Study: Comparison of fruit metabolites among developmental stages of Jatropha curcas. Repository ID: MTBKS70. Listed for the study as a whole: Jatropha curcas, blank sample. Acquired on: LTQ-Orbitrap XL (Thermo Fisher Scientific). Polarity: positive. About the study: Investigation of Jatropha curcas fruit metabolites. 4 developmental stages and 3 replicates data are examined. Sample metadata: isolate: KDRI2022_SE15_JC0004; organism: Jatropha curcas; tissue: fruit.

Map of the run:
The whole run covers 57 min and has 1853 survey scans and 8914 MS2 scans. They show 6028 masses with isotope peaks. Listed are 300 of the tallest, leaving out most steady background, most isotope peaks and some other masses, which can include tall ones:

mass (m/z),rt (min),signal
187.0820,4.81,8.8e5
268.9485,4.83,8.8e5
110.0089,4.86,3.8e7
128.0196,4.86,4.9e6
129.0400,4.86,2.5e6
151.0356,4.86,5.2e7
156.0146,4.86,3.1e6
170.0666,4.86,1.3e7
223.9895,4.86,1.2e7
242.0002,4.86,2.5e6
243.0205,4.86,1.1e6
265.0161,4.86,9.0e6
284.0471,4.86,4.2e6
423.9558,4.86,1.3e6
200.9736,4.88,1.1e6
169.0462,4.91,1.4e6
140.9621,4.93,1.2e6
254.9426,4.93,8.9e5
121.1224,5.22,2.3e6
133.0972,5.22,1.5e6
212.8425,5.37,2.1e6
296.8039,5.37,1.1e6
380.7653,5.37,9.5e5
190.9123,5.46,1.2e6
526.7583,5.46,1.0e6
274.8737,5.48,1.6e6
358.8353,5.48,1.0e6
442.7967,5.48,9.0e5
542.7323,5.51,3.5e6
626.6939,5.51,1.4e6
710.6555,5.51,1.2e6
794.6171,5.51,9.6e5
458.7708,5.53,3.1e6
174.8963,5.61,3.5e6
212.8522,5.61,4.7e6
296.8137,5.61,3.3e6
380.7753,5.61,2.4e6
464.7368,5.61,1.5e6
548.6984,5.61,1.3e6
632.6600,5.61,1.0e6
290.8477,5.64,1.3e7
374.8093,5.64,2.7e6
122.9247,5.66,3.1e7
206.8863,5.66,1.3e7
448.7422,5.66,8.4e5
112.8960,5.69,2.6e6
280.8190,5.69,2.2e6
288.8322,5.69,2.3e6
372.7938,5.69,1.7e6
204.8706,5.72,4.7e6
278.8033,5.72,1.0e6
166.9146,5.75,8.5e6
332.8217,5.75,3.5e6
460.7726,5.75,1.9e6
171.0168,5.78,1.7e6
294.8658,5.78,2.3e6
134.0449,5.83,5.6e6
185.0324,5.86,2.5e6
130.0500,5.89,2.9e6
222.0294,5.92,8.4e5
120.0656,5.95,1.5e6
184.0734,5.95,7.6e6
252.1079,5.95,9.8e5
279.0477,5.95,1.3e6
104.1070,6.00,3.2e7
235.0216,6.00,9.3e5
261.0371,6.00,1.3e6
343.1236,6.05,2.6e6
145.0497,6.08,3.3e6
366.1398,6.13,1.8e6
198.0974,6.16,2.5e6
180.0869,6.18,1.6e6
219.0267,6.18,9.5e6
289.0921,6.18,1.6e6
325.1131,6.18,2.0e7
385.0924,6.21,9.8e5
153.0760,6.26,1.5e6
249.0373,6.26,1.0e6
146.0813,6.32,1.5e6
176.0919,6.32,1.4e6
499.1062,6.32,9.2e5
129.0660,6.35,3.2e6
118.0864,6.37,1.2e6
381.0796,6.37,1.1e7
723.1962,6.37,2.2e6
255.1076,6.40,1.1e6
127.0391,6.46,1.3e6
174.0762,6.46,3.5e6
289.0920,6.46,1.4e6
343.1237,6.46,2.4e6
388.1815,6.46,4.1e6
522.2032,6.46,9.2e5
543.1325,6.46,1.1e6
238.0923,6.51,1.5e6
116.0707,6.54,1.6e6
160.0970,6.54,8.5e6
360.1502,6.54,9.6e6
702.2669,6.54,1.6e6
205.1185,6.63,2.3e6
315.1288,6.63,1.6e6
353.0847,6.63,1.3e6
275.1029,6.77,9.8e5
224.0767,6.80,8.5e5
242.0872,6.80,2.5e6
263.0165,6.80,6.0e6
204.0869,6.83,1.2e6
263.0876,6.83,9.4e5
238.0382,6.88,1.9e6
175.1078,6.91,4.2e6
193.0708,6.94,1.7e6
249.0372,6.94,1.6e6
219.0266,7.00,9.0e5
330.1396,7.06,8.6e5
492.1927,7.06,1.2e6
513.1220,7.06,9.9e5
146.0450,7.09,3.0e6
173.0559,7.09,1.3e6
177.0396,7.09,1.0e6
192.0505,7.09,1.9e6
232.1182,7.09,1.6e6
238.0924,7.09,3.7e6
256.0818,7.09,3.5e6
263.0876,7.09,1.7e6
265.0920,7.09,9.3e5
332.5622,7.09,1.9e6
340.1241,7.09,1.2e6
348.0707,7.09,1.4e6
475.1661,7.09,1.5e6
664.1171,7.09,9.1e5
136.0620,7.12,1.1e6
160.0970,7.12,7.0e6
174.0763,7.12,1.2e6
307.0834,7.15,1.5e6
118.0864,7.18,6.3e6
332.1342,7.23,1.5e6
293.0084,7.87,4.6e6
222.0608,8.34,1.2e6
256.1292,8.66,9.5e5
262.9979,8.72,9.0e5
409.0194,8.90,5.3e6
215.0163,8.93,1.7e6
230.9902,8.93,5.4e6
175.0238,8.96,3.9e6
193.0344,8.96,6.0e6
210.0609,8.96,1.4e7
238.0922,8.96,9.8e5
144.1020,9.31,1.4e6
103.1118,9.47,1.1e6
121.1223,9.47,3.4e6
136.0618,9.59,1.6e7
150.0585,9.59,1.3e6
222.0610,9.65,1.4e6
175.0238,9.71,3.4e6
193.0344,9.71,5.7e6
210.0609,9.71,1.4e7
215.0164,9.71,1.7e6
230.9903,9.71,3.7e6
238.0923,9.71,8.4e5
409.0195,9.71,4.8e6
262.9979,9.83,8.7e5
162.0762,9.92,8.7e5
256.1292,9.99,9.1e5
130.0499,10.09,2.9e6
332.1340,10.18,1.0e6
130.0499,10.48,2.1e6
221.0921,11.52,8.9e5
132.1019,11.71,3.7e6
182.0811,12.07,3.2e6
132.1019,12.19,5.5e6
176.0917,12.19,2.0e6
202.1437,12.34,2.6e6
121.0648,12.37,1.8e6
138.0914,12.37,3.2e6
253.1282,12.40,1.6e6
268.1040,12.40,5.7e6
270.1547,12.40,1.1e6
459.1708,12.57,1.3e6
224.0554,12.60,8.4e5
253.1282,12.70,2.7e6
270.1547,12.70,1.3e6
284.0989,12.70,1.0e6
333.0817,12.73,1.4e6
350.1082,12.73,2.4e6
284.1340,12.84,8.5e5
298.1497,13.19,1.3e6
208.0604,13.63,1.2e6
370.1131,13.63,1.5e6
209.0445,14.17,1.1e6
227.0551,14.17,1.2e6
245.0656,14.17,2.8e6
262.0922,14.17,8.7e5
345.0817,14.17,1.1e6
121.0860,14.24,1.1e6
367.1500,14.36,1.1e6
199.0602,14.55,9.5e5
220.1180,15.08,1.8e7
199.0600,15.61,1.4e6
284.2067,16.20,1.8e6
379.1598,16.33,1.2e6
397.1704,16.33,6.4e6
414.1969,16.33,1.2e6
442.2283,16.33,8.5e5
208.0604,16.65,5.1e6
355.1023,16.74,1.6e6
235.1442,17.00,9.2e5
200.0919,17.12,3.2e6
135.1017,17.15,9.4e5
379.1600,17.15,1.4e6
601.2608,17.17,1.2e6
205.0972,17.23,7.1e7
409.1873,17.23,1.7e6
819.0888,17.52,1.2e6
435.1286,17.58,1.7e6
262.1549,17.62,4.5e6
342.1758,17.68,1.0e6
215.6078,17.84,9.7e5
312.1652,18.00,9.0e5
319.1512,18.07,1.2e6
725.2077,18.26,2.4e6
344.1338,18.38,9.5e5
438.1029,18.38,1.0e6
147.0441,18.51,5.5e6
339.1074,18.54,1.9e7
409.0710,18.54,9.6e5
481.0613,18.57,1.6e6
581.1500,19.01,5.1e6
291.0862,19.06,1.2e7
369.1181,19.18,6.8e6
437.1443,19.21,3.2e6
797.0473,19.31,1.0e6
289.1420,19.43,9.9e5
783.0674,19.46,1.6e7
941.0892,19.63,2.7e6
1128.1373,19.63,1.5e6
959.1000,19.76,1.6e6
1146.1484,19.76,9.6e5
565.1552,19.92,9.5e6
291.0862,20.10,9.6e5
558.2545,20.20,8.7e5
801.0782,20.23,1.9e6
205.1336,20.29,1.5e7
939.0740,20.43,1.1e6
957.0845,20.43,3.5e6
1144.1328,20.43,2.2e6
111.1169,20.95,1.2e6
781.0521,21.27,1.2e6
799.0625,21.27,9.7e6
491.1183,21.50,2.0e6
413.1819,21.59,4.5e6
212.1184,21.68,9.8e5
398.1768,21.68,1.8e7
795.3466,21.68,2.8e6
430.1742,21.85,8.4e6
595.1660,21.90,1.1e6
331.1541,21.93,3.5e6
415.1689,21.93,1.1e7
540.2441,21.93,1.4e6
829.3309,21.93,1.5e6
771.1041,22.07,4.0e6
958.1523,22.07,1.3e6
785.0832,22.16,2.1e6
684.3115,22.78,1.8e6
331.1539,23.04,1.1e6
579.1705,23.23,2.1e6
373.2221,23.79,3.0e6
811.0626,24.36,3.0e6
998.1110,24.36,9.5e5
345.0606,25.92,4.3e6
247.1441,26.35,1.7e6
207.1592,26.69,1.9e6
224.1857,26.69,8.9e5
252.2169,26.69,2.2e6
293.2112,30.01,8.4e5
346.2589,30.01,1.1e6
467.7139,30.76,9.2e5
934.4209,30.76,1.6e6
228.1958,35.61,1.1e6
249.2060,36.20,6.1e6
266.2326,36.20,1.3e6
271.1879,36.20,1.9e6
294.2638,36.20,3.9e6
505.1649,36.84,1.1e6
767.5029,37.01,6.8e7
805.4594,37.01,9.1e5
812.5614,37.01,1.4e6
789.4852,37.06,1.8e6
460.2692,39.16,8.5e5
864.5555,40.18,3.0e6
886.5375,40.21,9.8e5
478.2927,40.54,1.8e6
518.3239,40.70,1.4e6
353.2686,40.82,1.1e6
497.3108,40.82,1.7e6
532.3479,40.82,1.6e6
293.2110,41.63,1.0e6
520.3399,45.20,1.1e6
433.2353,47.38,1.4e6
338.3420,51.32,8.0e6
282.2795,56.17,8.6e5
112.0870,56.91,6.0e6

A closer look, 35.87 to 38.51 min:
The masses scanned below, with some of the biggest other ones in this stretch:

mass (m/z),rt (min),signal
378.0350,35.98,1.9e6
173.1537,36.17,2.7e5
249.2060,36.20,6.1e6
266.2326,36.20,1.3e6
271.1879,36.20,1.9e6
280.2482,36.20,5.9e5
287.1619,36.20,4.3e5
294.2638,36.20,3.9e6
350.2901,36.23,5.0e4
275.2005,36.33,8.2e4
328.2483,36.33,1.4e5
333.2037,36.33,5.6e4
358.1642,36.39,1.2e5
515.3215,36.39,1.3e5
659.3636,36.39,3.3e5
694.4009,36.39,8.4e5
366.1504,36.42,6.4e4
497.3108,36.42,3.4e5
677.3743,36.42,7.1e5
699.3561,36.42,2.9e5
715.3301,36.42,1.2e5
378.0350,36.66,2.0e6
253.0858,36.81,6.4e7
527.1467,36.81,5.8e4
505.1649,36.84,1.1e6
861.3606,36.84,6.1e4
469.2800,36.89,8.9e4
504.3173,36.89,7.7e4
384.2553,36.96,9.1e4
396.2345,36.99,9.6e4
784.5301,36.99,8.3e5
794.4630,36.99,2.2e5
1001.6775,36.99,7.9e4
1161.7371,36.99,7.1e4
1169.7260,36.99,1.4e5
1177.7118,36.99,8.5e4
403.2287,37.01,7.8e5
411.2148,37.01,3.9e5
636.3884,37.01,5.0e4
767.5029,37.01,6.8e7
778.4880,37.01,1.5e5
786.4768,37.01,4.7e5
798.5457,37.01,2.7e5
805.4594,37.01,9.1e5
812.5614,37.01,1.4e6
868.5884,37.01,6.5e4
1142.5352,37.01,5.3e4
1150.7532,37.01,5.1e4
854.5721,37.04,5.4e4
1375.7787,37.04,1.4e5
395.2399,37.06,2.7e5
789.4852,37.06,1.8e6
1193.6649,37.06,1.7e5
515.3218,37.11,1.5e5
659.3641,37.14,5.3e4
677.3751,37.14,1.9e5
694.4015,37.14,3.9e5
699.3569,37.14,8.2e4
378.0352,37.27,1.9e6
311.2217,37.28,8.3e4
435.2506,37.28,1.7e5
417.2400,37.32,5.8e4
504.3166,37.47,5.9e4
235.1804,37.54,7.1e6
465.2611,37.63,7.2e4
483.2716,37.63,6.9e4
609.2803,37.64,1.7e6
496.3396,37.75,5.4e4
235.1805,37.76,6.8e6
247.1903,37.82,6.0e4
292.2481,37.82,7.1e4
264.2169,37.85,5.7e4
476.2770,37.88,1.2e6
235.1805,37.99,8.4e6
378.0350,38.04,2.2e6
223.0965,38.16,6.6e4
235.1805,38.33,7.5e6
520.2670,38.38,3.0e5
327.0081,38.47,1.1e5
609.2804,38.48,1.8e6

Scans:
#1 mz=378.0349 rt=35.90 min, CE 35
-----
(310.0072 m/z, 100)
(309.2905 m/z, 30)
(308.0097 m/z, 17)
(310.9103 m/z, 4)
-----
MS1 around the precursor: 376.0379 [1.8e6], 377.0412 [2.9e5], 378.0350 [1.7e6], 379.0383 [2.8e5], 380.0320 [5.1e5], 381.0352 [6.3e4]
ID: Likely inorganic or metal-containing ion. This scan alone may not settle the call. (p = 0.78)

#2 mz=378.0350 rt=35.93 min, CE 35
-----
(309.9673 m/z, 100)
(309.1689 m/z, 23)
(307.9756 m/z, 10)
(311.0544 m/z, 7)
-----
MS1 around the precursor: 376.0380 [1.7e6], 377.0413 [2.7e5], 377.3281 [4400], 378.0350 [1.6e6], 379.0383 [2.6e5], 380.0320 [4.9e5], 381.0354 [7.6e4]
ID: Likely inorganic or metal-containing ion. This scan alone may not settle the call. (p = 0.78)

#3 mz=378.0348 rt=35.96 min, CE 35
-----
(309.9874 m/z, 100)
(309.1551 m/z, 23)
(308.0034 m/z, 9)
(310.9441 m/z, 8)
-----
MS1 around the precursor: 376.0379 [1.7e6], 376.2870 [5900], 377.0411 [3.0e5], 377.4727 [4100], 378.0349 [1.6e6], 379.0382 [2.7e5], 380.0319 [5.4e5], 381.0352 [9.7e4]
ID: Likely inorganic or metal-containing ion. This scan alone may not settle the call. (p = 0.78)

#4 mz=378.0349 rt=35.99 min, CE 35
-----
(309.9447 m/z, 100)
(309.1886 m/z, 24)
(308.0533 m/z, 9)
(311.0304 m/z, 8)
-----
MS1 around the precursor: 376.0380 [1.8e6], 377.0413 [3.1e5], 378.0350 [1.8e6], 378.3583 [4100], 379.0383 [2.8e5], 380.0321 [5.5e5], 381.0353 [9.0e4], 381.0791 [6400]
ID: Likely inorganic or metal-containing ion. This scan alone may not settle the call. (p = 0.78)

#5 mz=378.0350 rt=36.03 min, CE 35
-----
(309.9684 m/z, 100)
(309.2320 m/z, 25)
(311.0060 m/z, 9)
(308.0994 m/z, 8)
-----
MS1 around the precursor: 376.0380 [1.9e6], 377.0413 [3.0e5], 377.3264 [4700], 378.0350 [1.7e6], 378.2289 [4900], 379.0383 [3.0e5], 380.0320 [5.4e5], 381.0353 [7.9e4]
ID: Likely inorganic or metal-containing ion. This scan alone may not settle the call. (p = 0.78)

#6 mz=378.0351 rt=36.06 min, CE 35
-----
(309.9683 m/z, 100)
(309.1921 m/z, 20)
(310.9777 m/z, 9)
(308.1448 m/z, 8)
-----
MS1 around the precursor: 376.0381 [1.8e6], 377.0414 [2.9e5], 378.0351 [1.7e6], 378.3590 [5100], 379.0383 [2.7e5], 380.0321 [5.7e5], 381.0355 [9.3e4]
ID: Likely inorganic or metal-containing ion. (p = 0.80)

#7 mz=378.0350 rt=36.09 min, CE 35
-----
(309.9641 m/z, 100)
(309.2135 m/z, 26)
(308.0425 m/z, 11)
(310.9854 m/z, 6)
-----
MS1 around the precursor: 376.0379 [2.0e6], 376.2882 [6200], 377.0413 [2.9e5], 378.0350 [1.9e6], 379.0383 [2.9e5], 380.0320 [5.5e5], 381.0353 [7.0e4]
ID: Likely inorganic or metal-containing ion. This scan alone may not settle the call. (p = 0.78)

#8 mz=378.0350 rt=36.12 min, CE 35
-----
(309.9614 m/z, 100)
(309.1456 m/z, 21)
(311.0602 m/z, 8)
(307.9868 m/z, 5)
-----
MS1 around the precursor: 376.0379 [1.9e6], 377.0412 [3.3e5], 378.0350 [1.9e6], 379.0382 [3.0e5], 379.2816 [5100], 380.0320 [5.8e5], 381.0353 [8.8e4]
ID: Likely inorganic or metal-containing ion. (p = 0.65)

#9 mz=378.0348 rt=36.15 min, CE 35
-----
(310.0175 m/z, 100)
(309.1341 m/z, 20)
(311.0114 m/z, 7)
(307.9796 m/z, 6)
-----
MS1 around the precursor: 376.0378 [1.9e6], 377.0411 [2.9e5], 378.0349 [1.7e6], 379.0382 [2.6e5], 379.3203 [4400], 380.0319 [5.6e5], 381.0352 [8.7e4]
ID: Likely inorganic or metal-containing ion. This scan alone may not settle the call. (p = 0.78)

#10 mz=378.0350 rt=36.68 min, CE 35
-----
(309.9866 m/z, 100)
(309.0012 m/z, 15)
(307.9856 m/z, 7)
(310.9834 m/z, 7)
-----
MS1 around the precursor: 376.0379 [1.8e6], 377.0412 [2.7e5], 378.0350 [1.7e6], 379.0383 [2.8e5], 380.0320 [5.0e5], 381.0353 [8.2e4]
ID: Likely inorganic or metal-containing ion. This scan alone may not settle the call. (p = 0.78)

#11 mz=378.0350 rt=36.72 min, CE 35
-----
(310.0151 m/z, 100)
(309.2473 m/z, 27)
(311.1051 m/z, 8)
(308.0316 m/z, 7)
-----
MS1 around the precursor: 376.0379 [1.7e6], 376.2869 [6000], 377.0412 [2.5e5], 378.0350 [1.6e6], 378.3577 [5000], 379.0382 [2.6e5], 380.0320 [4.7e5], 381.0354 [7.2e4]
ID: Likely inorganic or metal-containing ion. This scan alone may not settle the call. (p = 0.78)

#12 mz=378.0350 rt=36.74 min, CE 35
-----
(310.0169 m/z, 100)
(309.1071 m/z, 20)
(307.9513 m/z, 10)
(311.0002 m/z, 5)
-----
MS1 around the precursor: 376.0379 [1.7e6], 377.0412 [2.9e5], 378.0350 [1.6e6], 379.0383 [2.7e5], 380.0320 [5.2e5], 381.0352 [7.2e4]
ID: Likely inorganic or metal-containing ion. This scan alone may not settle the call. (p = 0.78)

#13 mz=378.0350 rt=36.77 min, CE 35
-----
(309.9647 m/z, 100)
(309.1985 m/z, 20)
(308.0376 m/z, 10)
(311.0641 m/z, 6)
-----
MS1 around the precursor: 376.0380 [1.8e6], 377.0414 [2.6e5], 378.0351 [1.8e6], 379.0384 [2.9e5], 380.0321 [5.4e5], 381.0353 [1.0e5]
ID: Likely inorganic or metal-containing ion. This scan alone may not settle the call. (p = 0.78)

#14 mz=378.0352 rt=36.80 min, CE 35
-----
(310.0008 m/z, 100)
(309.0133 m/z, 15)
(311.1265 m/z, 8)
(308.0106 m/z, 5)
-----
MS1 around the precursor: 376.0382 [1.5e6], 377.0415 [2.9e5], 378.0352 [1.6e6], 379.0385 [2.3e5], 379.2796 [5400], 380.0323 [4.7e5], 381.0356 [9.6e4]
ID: Likely inorganic or metal-containing ion. This scan alone may not settle the call. (p = 0.78)

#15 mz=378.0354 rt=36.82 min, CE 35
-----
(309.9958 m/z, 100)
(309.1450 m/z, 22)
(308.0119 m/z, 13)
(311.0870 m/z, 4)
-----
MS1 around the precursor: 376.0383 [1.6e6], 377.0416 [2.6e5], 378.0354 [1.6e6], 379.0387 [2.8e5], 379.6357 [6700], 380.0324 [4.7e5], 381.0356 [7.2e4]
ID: Likely inorganic or metal-containing ion. This scan alone may not settle the call. (p = 0.78)

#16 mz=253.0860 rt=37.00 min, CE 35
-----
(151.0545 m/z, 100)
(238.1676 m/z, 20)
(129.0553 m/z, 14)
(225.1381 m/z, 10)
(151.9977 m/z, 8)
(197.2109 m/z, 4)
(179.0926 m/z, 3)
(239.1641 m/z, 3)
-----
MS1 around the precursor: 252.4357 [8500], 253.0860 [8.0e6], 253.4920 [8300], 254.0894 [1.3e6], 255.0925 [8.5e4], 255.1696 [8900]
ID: Best ion formula, uncertain: C16H13O3+. (p = 0.63).
Peaks:
- 151.0545 C12H7+ loss of C4H6O3
Possible structures for C16H12O3 [M+H]+ (probability):
- ethyl 9-oxofluorene-4-carboxylate, CCOC(=O)c1cccc2c1-c1ccccc1C2=O, p=10%
- other, p=90%

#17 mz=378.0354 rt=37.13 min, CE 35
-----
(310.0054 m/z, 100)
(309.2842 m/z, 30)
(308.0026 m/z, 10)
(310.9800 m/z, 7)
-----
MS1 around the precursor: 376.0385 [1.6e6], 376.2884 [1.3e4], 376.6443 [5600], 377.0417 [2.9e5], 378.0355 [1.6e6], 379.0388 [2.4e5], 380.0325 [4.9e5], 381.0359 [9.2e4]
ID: Likely inorganic or metal-containing ion. This scan alone may not settle the call. (p = 0.78)

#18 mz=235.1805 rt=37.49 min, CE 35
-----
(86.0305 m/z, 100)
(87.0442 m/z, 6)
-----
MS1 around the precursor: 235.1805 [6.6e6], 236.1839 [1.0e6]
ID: Best ion formula, uncertain: C14H23N2O+. Much of the strong signal is not assigned to this ion.

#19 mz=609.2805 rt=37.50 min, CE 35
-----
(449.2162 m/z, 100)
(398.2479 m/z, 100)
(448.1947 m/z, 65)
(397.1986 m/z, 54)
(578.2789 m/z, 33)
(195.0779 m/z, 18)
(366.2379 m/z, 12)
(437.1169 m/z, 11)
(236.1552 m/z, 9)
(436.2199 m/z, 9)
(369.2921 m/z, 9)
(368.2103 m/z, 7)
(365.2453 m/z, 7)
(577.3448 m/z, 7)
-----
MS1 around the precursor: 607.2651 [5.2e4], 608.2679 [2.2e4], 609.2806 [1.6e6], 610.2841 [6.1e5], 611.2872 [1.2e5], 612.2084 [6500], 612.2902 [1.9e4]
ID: Tentatively Reserpine, COC(=O)C1C2CC3c4[nH]c5cc(OC)ccc5c4CCN3CC2CC(OC(=O)c2cc(OC)c(OC)c(OC)c2)C1OC (C33H40N2O9, [M+H]+). This scan alone may not settle the call. (p = 0.58).
Peaks:
- 195.0779 C9H11N2O3+
- 398.2479 C28H32NO+
- 449.2162 C24H33O8+ loss of C9H8N2O
Possible structures for C33H40N2O9 [M+H]+ (probability):
- Reserpine, COC(=O)C1C2CC3c4[nH]c5cc(OC)ccc5c4CCN3CC2CC(OC(=O)c2cc(OC)c(OC)c(OC)c2)C1OC, p=58%
- Methoserpidine, COC(=O)C1C2CC3c4[nH]c5ccc(OC)cc5c4CCN3CC2CC(OC(=O)c2cc(OC)c(OC)c(OC)c2)C1OC, p=10%
- other, p=32%

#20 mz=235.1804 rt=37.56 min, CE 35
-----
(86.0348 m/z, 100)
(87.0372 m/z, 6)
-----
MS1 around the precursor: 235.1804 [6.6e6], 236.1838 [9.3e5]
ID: Best ion formula, uncertain: C14H23N2O+. Much of the strong signal is not assigned to this ion.

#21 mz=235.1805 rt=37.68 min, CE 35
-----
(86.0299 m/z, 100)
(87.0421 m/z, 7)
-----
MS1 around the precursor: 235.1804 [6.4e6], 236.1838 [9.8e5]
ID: Best ion formula, uncertain: C14H23N2O+. Much of the strong signal is not assigned to this ion.

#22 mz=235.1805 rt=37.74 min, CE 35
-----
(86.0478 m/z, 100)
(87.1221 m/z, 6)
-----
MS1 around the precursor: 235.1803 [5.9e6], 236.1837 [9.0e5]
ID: Best ion formula, uncertain: C14H23N2O+. (p = 0.66)

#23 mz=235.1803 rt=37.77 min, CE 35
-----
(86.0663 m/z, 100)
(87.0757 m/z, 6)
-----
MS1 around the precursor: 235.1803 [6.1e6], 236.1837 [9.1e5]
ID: Best ion formula, uncertain: C14H23N2O+. Much of the strong signal is not assigned to this ion.

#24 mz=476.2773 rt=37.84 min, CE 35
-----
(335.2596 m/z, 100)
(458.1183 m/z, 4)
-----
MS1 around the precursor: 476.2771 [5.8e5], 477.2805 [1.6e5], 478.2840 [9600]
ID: Best ion formula, uncertain: C23H43NO7P+. This scan alone may not settle the call. (p = 0.75).
Peaks:
- 335.2596 C21H35O3+ loss of C2H8NO4P

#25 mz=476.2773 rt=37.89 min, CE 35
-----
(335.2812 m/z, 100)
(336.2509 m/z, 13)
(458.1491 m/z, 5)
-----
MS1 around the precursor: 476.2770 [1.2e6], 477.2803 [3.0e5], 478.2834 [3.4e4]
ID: Best ion formula, uncertain: C23H43NO7P+. This scan alone may not settle the call.

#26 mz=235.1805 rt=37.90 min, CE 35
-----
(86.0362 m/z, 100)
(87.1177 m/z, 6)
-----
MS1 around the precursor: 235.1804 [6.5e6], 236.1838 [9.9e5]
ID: Best ion formula, uncertain: C14H23N2O+. Much of the strong signal is not assigned to this ion.

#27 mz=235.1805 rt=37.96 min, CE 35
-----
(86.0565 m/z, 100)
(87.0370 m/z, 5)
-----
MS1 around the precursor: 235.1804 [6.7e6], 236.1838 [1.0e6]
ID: Best ion formula, uncertain: C14H23N2O+. Much of the strong signal is not assigned to this ion.

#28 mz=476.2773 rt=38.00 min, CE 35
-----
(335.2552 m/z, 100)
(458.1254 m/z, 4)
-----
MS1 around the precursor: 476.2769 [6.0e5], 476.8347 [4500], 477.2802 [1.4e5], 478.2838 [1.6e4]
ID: Best ion formula, uncertain: C23H43NO7P+. This scan alone may not settle the call. (p = 0.70).
Peaks:
- 335.2552 C21H35O3+ loss of C2H8NO4P

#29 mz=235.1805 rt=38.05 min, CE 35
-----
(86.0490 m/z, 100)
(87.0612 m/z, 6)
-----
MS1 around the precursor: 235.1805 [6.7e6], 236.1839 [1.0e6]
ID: Best ion formula, uncertain: C14H23N2O+. (p = 0.67)

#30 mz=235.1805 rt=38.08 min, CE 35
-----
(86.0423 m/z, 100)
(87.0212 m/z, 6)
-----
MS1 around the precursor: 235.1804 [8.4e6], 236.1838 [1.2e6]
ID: Best ion formula, uncertain: C14H23N2O+. Much of the strong signal is not assigned to this ion.

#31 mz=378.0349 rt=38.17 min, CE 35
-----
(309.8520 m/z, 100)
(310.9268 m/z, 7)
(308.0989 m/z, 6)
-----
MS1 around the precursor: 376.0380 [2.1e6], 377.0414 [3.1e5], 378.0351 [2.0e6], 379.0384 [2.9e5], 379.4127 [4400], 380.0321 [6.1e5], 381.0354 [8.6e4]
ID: Likely inorganic or metal-containing ion. This scan alone may not settle the call. (p = 0.78)

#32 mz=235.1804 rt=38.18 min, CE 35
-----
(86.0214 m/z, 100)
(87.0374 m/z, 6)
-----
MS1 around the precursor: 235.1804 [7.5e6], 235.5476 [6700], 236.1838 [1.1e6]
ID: Best ion formula, uncertain: C14H23N2O+. Much of the strong signal is not assigned to this ion.

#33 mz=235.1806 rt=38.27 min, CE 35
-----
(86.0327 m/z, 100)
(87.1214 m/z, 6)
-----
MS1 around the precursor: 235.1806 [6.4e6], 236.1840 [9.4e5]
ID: Best ion formula, uncertain: C14H23N2O+. Much of the strong signal is not assigned to this ion.

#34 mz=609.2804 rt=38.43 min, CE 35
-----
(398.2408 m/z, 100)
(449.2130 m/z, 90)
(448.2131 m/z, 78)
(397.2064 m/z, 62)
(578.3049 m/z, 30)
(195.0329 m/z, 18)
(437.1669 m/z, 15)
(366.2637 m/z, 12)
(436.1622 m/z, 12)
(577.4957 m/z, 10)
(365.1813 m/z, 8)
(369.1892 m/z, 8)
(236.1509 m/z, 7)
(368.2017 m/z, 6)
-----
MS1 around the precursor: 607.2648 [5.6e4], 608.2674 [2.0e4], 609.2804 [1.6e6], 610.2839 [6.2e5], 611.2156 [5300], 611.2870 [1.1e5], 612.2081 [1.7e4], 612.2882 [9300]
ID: Best ion formula, uncertain: C33H41N2O9+. (p = 0.65).
Peaks:
- 236.1509 C10H22NO5+
- 365.1813 C16H29O9+
- 368.2017 C26H26NO+
- 436.1622 C21H26NO9+ loss of C12H15N
- 448.2131 C27H30NO5+ loss of C6H11NO4

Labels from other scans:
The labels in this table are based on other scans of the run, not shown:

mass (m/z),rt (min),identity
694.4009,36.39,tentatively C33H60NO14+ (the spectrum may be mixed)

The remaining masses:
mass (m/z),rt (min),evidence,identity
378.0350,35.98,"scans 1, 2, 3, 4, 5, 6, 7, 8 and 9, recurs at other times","probably an inorganic or metal-containing ion (perhaps background, or a peak's tail)"
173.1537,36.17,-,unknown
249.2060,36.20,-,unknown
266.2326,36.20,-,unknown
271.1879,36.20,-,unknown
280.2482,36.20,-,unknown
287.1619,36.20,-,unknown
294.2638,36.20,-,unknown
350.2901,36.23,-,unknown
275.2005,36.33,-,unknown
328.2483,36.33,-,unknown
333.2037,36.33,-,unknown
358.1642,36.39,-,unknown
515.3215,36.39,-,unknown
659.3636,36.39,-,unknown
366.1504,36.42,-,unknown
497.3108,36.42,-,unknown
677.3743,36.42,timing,probably [M+H]+ of the molecule that gives 694.4009 (tentatively C33H56O14)
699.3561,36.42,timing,probably [M+Na]+ of the molecule that gives 694.4009 (tentatively C33H56O14)
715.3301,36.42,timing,probably [M+K]+ of the molecule that gives 694.4009 (tentatively C33H56O14)
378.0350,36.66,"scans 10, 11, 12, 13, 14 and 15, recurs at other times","probably an inorganic or metal-containing ion (perhaps background, or a peak's tail)"
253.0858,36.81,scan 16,"tentatively C16H13O3+, which with 505.1649 and 527.1467 fits [M+H]+ of C16H12O3"
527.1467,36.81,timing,probably [2M+Na]+ of the molecule that gives 253.0858 (tentatively C16H12O3)
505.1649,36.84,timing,probably [2M+H]+ of the molecule that gives 253.0858 (tentatively C16H12O3)
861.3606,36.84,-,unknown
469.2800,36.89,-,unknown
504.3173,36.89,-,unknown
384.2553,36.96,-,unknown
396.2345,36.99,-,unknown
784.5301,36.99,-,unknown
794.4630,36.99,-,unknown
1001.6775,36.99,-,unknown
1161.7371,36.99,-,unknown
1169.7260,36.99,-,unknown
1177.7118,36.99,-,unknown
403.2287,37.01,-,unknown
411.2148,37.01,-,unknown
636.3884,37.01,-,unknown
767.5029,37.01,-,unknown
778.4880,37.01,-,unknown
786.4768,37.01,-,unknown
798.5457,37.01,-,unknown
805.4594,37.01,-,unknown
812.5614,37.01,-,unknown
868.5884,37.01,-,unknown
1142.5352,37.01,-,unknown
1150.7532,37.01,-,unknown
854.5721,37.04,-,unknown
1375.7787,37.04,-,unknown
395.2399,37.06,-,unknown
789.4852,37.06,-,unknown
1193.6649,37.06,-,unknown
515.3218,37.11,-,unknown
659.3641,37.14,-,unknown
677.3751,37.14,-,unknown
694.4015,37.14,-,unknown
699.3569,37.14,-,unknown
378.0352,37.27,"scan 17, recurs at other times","probably an inorganic or metal-containing ion (perhaps background, or a peak's tail)"
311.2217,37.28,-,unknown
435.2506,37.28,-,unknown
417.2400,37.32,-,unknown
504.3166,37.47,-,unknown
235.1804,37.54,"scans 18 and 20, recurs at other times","tentatively C14H23N2O+ (the spectrum may be mixed) (perhaps background, or a peak's tail)"
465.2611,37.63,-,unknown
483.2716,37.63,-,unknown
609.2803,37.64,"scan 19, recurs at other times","tentatively Reserpine, C33H40N2O9 [M+H]+, often an added standard (perhaps background, or a peak's tail)"
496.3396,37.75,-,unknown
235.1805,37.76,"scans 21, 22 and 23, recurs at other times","tentatively C14H23N2O+ (the spectrum may be mixed) (perhaps background, or a peak's tail)"
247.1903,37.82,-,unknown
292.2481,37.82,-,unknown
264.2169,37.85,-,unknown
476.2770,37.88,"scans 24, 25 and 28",tentatively C23H43NO7P+
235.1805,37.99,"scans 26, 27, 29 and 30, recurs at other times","tentatively C14H23N2O+ (the spectrum may be mixed) (perhaps background, or a peak's tail)"
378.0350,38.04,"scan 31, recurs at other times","probably an inorganic or metal-containing ion (perhaps background, or a peak's tail)"
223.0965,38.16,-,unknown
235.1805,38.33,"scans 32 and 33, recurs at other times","tentatively C14H23N2O+ (the spectrum may be mixed) (perhaps background, or a peak's tail)"
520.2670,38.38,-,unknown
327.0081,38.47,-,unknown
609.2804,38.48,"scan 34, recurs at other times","tentatively C33H41N2O9+ (perhaps background, or a peak's tail)"

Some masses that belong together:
- At 36.39 min, 4 masses probably come from one molecule, C33H56O14: 694.4009 [M+NH4]+, 677.3743 [M+H]+, 699.3561 [M+Na]+ and 715.3301 [M+K]+.
- At 36.81 min, 3 masses probably come from one molecule, C16H12O3: 253.0858 [M+H]+, 505.1649 [2M+H]+ and 527.1467 [2M+Na]+.